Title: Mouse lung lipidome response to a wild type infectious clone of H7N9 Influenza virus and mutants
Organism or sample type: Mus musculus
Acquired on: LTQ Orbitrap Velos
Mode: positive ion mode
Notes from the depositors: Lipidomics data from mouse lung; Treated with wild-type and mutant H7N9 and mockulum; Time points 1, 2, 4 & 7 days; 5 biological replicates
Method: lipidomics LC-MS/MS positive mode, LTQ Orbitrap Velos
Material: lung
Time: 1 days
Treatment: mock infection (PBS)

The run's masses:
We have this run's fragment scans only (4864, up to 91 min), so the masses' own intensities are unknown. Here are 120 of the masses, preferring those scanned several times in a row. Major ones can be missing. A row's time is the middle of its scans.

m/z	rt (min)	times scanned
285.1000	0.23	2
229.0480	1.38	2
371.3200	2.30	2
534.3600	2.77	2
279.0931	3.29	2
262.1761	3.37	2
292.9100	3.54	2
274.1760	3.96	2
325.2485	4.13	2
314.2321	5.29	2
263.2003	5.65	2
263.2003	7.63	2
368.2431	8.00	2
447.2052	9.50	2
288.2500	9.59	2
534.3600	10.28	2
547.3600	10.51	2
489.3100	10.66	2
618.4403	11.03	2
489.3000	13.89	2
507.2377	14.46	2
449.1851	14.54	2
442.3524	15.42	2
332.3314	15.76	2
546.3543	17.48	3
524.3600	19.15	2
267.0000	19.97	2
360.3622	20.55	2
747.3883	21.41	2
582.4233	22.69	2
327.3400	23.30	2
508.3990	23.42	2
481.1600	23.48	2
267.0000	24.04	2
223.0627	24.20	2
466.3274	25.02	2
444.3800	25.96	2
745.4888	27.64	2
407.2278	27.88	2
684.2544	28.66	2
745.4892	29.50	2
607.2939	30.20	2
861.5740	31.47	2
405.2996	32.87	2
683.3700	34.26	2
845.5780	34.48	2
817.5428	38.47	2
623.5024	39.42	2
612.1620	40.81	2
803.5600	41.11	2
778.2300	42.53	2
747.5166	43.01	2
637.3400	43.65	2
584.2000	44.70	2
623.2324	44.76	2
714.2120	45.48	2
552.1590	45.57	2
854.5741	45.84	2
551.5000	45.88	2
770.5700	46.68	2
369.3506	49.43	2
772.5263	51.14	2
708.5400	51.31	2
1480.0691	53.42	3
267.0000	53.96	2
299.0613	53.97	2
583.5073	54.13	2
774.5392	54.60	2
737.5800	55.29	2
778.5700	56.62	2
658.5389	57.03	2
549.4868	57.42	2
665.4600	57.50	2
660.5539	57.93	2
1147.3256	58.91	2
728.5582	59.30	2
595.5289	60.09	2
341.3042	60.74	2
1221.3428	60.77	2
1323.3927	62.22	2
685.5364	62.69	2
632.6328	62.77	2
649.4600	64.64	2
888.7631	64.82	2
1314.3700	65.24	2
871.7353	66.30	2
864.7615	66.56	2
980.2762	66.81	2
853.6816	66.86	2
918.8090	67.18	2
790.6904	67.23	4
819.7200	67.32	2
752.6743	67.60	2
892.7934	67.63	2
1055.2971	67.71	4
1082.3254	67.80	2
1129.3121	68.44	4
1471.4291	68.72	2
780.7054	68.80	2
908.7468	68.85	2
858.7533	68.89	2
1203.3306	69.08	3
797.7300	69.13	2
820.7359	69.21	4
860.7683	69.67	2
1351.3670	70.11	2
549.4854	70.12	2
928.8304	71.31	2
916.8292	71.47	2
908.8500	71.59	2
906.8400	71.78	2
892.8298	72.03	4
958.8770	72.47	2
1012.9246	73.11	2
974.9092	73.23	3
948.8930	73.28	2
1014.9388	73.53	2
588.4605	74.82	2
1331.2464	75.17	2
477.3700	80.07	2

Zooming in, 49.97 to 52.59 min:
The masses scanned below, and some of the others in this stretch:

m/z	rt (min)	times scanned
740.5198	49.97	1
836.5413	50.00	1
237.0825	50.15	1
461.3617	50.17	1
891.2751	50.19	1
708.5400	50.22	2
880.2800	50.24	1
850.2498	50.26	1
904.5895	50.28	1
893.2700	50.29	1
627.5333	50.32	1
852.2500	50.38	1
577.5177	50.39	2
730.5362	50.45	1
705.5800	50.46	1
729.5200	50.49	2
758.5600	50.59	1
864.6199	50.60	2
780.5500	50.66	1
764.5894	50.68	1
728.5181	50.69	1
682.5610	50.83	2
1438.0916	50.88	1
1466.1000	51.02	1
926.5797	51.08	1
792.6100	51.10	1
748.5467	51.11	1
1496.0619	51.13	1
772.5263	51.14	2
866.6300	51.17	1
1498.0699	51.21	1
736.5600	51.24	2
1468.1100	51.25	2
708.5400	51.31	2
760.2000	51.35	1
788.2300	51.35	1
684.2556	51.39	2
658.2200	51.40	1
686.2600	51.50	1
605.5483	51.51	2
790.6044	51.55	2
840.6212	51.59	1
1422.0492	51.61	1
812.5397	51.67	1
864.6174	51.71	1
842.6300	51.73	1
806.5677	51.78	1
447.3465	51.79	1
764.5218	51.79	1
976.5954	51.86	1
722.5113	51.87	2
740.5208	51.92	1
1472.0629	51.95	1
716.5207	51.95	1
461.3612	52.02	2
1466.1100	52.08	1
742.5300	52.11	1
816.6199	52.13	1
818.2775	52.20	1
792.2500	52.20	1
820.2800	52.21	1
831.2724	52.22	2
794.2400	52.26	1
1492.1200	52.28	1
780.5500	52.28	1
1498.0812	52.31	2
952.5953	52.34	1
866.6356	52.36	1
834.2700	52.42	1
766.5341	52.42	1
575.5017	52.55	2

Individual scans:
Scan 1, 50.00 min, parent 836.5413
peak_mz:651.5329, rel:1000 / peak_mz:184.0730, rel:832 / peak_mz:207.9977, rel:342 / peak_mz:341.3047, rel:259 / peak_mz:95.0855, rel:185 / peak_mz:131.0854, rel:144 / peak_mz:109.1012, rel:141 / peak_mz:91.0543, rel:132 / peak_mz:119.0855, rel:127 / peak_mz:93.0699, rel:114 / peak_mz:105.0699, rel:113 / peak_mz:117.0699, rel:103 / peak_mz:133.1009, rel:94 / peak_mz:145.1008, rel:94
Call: The ion is C46H79NO10P+. Likely class: Glycerophospholipids.
Peak formulas, by exact mass:
m/z 91.0543 C7H7+
m/z 93.0699 C7H9+
m/z 95.0855 C7H11+
m/z 105.0699 C8H9+
m/z 109.1012 C8H13+
m/z 117.0699 C9H9+
m/z 119.0855 C9H11+
m/z 131.0854 C10H11+
m/z 133.1009 C10H13+
m/z 145.1008 C11H13+
m/z 184.0730 C5H15NO4P+
m/z 341.3047 C21H41O3+

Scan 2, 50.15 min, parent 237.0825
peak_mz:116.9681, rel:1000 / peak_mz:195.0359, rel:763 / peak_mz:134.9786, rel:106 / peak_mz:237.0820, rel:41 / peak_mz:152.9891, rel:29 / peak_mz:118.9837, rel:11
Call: Likely inorganic or metal-containing ion.

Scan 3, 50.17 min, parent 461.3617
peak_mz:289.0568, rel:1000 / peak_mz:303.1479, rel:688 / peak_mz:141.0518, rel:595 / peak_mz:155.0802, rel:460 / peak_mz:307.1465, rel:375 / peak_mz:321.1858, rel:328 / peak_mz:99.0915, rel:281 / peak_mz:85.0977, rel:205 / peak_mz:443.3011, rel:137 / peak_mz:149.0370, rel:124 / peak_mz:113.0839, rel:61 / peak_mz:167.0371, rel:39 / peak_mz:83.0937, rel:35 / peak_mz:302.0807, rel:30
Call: Tentative composition C29H49O4+. This scan alone may not settle the call. Much of the strong signal is not assigned to this ion.

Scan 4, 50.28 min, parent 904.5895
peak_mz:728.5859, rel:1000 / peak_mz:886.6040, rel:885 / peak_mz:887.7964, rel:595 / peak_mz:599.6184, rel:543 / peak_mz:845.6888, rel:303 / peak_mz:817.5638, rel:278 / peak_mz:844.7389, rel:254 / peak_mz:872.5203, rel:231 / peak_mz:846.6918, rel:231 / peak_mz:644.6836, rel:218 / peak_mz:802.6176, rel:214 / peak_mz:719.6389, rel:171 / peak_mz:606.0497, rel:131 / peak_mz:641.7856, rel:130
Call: A weak lead: PI 38:4, C47H83O13P, [M+NH4]+.

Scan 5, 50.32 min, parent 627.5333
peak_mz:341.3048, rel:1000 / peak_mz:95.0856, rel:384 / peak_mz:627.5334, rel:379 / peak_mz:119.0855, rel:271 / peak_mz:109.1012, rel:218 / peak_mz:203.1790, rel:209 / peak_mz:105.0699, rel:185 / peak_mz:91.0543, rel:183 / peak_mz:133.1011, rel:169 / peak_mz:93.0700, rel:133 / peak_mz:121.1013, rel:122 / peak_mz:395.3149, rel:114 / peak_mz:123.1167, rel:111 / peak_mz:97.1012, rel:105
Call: Tentative composition C41H71O4+.
Peak formulas, by exact mass:
m/z 91.0543 C7H7+
m/z 93.0700 C7H9+
m/z 95.0856 C7H11+
m/z 97.1012 C7H13+
m/z 105.0699 C8H9+
m/z 109.1012 C8H13+
m/z 119.0855 C9H11+
m/z 121.1013 C9H13+
m/z 123.1167 C9H15+
m/z 133.1011 C10H13+
m/z 203.1790 C15H23+
m/z 341.3048 C21H41O3+
m/z 395.3149 C24H43O4+
m/z 627.5334 C41H71O4+ (precursor)

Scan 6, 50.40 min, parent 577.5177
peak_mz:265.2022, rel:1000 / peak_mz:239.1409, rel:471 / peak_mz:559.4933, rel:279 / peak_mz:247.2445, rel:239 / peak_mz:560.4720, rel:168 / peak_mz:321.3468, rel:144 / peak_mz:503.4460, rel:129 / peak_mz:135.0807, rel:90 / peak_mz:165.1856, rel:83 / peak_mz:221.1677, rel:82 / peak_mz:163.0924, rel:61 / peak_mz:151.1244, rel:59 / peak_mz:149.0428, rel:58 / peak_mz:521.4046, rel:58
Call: The ion is C37H69O4+. This scan alone may not settle the call.

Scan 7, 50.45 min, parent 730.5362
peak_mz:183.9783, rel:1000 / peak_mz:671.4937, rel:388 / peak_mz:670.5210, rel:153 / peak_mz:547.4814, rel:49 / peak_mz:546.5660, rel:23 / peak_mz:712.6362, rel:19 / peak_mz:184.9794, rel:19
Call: Tentative composition C40H77NO8P+. This scan alone may not settle the call.

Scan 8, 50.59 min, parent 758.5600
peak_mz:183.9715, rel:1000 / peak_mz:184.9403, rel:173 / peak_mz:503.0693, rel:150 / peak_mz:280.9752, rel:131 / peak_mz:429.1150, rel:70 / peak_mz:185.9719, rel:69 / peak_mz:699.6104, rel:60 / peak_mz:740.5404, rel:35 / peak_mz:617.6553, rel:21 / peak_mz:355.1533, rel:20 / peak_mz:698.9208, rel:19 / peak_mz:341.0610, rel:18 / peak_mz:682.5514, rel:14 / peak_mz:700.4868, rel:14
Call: Formula candidates: C42H82NO6P2+ 0.49.

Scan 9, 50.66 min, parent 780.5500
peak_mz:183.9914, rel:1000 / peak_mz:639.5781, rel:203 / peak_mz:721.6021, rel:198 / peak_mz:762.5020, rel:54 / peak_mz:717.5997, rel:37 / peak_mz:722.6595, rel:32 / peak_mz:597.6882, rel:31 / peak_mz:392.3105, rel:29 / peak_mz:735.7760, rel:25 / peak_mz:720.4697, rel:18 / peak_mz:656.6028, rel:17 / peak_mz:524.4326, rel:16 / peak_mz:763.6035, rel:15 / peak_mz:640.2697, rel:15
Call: Tentative composition C44H79NO8P+. Likely class: Glycerophospholipids. This scan alone may not settle the call.
Peak formulas, by exact mass:
m/z 183.9914 C7H5O4P+•

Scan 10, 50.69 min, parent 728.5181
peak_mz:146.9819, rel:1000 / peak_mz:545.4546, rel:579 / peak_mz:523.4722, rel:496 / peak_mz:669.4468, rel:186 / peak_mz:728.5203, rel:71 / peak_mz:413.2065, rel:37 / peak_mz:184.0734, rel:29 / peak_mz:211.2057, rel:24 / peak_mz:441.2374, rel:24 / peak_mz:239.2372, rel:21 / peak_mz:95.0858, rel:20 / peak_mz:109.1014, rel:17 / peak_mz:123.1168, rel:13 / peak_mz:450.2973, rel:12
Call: Ion C38H76NNaO8P+, likely [M+Na]+ of C38H76NO8P; structure open. Likely class: Glycerophospholipids.
Peak formulas, by exact mass:
m/z 146.9819 C2H5NaO4P+
m/z 669.4468 C35H67NaO8P+ (C3H9N lost)
m/z 728.5203 C38H76NNaO8P+ (precursor)

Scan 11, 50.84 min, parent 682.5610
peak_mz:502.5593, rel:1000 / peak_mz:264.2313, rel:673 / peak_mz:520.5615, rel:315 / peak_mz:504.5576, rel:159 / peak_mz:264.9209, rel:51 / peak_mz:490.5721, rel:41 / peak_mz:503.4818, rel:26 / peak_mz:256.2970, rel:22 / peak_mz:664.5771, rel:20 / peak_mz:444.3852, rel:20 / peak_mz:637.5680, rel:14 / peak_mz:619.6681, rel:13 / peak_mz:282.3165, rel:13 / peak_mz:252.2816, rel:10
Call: Likely inorganic or metal-containing ion.

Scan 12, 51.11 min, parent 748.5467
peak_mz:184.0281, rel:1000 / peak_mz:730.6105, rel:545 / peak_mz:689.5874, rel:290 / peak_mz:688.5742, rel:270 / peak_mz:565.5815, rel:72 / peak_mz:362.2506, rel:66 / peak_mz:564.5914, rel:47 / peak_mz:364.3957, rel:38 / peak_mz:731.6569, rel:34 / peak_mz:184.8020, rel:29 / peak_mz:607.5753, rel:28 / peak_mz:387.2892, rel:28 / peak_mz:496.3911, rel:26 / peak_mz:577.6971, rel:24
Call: Tentative composition C40H79NO9P+. This scan alone may not settle the call.

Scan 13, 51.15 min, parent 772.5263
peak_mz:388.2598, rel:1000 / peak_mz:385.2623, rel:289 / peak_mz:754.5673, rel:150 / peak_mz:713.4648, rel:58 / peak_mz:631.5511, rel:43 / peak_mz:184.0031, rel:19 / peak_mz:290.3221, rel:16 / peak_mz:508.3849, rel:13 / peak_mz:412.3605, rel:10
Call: Tentative composition C45H75NO7P+.
Peak formulas, by exact mass:
m/z 385.2623 C24H35NO3+•
m/z 388.2598 C20H39NO4P+

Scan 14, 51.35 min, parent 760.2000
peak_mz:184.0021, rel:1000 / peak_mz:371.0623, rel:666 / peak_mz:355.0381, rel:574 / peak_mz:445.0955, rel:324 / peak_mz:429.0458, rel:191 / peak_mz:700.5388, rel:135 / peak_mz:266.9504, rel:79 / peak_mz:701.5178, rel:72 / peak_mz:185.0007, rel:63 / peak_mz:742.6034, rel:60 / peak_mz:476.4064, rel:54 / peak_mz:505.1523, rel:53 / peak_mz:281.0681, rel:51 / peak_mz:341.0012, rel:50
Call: Likely siloxane background ion. This scan alone may not settle the call.

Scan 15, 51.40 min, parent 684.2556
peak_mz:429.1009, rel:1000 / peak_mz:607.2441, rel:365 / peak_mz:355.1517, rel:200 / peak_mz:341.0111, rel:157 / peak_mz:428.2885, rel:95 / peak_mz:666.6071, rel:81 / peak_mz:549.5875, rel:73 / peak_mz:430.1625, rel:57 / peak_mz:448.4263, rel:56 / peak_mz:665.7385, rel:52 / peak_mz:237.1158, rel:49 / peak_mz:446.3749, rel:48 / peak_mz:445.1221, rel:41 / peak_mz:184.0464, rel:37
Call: Likely siloxane background ion. This scan alone may not settle the call.

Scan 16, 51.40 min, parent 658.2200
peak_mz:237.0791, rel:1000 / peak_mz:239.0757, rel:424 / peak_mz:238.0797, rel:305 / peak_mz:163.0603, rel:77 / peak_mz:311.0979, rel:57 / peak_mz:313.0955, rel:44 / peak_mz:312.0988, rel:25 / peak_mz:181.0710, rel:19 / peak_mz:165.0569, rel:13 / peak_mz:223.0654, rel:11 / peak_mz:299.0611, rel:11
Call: Formula candidates: C29H37N3NaO13+ 0.12.

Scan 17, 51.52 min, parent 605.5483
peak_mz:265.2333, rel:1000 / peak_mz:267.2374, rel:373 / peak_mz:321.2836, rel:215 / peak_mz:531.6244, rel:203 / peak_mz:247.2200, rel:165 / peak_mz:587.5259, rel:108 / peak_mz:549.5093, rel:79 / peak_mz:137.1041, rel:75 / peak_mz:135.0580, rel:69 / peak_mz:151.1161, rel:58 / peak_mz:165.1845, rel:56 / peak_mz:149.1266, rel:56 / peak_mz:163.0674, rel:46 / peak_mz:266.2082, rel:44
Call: The ion is C39H73O4+. This scan alone may not settle the call.

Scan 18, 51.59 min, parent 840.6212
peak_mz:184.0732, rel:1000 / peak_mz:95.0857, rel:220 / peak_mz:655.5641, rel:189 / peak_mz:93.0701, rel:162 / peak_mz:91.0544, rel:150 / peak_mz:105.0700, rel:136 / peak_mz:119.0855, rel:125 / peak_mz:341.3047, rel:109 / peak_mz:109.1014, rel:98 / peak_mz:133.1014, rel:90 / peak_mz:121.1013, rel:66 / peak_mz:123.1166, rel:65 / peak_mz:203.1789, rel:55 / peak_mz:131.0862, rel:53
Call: Fragments with one fitting formula: 133.1014 C10H13+, 131.0862 C10H11+, 123.1166 C9H15+, 121.1013 C9H13+, 119.0855 C9H11+, 109.1014 C8H13+, 105.0700 C8H9+, 95.0857 C7H11+, 93.0701 C7H9+, 91.0544 C7H7+.

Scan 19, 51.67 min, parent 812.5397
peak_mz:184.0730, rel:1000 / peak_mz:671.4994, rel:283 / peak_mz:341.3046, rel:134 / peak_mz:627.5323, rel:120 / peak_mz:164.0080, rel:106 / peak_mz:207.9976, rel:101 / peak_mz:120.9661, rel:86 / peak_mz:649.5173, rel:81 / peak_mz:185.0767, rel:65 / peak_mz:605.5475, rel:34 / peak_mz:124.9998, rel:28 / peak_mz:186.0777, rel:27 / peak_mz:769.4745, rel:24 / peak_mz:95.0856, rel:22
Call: Ion C44H79NO10P+, likely [M+H]+ of C44H78NO10P; structure open. Likely class: Glycerophospholipids.
Peak formulas, by exact mass:
m/z 184.0730 C5H15NO4P+
m/z 341.3046 C21H41O3+
m/z 627.5323 C41H71O4+
m/z 671.4994 C38H72O7P+

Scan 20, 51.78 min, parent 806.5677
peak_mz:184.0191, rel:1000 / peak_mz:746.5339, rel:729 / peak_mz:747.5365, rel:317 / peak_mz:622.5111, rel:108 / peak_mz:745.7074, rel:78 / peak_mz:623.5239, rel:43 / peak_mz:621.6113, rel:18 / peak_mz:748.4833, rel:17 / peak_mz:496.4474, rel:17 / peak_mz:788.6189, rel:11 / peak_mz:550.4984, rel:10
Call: Tentative composition C46H81NO8P+. This scan alone may not settle the call. Much of the strong signal is not assigned to this ion.

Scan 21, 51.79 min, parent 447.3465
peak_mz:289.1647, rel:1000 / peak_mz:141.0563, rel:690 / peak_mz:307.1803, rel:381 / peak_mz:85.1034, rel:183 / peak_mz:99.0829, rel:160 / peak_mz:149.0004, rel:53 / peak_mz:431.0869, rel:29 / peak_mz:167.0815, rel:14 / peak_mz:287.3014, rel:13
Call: Tentative composition C28H47O4+. This scan alone may not settle the call. Much of the strong signal is not assigned to this ion.

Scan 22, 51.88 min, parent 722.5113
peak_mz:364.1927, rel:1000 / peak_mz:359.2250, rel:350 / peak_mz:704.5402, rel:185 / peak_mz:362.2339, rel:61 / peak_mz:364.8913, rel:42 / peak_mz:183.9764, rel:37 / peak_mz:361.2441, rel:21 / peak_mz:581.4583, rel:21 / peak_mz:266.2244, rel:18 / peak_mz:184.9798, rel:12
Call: The ion is C41H73NO7P+. This scan alone may not settle the call.

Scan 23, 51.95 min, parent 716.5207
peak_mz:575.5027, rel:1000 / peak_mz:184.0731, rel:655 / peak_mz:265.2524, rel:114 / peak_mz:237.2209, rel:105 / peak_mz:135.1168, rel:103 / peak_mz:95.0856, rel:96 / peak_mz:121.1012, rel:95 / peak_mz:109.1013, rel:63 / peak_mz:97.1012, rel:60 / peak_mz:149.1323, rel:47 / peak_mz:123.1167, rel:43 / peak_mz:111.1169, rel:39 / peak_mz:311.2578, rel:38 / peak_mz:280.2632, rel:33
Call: The ion is C39H75NO8P+. Likely class: Glycerophospholipids.
Peak formulas, by exact mass:
m/z 95.0856 C7H11+
m/z 97.1012 C7H13+
m/z 109.1013 C8H13+
m/z 121.1012 C9H13+
m/z 123.1167 C9H15+
m/z 135.1168 C10H15+
m/z 149.1323 C11H17+
m/z 184.0731 C5H15NO4P+
m/z 237.2209 C16H29O+
m/z 265.2524 C18H33O+
m/z 575.5027 C37H67O4+

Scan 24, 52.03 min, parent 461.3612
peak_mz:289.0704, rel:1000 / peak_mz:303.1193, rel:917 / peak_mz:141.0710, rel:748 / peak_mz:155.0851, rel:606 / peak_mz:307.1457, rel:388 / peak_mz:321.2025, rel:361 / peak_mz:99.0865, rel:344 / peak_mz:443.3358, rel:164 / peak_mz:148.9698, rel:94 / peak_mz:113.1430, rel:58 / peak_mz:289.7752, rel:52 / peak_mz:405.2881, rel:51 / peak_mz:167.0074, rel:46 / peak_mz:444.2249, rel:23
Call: The ion is C29H49O4+. This scan alone may not settle the call. Much of the strong signal is not assigned to this ion.

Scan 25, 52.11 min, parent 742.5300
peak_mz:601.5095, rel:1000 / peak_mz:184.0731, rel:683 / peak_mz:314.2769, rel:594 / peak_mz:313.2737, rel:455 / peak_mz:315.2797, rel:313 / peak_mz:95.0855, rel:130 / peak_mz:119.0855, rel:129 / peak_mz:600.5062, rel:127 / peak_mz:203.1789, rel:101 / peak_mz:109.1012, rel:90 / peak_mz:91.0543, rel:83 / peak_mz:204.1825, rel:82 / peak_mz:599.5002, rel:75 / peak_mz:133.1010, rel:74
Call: Tentative composition C41H75NO8P+. The selected precursor is its M+2 isotope peak.

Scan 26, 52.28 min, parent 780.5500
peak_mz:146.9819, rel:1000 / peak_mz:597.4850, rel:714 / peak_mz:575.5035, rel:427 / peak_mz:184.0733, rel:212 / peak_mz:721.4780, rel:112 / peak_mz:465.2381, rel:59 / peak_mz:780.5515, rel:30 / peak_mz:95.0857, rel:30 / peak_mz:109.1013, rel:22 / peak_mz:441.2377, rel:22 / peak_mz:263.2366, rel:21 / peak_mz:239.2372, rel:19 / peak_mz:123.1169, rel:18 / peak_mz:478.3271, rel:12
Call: Ion C42H80NNaO8P+, likely [M+Na]+ of C42H80NO8P; structure open. Likely class: Glycerophospholipids.
Peak formulas, by exact mass:
m/z 146.9819 C2H5NaO4P+
m/z 465.2381 C23H39NaO6P+
m/z 721.4780 C39H71NaO8P+ (C3H9N lost)
m/z 780.5515 C42H80NNaO8P+ (precursor)

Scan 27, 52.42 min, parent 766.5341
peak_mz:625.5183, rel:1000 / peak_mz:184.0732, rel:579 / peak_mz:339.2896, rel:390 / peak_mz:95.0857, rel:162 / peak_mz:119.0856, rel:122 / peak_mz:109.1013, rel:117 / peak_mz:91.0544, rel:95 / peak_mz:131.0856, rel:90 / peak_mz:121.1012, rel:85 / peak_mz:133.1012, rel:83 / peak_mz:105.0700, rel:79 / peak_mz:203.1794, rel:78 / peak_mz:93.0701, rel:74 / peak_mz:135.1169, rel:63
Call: The ion is C43H77NO8P+. Likely class: Glycerophospholipids.
Peak formulas, by exact mass:
m/z 91.0544 C7H7+
m/z 93.0701 C7H9+
m/z 95.0857 C7H11+
m/z 105.0700 C8H9+
m/z 109.1013 C8H13+
m/z 119.0856 C9H11+
m/z 121.1012 C9H13+
m/z 131.0856 C10H11+
m/z 133.1012 C10H13+
m/z 135.1169 C10H15+
m/z 184.0732 C5H15NO4P+
m/z 203.1794 C15H23+
m/z 339.2896 C21H39O3+
m/z 625.5183 C41H69O4+

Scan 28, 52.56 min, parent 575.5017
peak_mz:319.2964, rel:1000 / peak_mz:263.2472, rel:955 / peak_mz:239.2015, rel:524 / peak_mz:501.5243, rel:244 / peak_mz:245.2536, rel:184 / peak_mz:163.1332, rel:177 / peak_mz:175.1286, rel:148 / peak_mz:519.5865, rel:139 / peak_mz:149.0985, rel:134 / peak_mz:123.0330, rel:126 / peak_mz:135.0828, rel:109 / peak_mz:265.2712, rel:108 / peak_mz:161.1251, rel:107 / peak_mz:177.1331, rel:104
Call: Tentative composition C37H67O4+.

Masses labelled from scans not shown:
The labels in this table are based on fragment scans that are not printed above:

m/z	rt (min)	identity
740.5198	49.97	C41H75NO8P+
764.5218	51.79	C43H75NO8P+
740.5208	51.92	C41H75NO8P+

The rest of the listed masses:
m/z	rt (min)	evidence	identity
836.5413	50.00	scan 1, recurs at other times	C46H79NO10P+ (perhaps background, or a peak's tail)
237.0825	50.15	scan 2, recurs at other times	probably an inorganic or metal-containing ion (perhaps background, or a peak's tail)
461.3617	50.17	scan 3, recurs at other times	tentatively C29H49O4+ (the spectrum may be mixed) (perhaps background, or a peak's tail)
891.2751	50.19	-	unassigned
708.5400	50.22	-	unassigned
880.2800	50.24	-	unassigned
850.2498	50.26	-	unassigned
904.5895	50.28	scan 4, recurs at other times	tentatively PI 38:4, C47H83O13P [M+NH4]+ (perhaps background, or a peak's tail)
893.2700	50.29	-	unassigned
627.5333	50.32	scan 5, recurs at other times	tentatively C41H71O4+ (perhaps background, or a peak's tail)
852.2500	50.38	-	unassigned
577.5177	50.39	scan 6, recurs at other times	probably C37H69O4+ (perhaps background, or a peak's tail)
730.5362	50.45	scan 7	tentatively C40H77NO8P+
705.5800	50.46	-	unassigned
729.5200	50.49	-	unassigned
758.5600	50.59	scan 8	unassigned
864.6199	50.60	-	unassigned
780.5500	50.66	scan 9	tentatively C44H79NO8P+
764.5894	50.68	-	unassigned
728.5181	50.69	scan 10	probably C38H76NO8P [M+Na]+
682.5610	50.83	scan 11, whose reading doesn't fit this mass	unassigned
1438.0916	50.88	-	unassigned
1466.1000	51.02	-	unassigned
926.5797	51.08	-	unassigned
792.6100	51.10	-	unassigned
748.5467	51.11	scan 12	tentatively C40H79NO9P+
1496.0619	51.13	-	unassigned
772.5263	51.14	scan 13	tentatively C45H75NO7P+
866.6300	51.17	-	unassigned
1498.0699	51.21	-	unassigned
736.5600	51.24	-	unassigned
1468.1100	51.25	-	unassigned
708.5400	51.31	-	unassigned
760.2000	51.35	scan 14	probably a siloxane background ion
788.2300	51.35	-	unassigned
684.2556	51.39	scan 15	probably a siloxane background ion
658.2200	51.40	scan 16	unassigned
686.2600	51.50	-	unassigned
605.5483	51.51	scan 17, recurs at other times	probably C39H73O4+ (perhaps background, or a peak's tail)
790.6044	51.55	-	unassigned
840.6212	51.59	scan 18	unassigned
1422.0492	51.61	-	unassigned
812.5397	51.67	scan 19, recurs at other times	probably C44H78NO10P [M+H]+ (perhaps background, or a peak's tail)
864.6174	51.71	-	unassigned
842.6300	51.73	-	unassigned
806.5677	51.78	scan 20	tentatively C46H81NO8P+ (the spectrum may be mixed)
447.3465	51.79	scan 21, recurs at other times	tentatively C28H47O4+ (the spectrum may be mixed) (perhaps background, or a peak's tail)
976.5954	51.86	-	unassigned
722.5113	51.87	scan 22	probably C41H73NO7P+
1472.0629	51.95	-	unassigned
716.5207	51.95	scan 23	C39H75NO8P+
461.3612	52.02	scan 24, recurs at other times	probably C29H49O4+ (the spectrum may be mixed) (perhaps background, or a peak's tail)
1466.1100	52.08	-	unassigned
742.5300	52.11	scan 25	perhaps an isotope peak of C41H75NO8P+
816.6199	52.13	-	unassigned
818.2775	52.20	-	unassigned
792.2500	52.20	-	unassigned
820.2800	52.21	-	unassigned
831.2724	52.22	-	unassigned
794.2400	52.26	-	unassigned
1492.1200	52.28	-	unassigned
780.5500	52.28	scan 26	probably C42H80NO8P [M+Na]+
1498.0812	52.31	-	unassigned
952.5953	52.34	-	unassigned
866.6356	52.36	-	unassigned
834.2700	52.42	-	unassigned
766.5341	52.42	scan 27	C43H77NO8P+
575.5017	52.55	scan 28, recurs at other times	tentatively C37H67O4+ (perhaps background, or a peak's tail)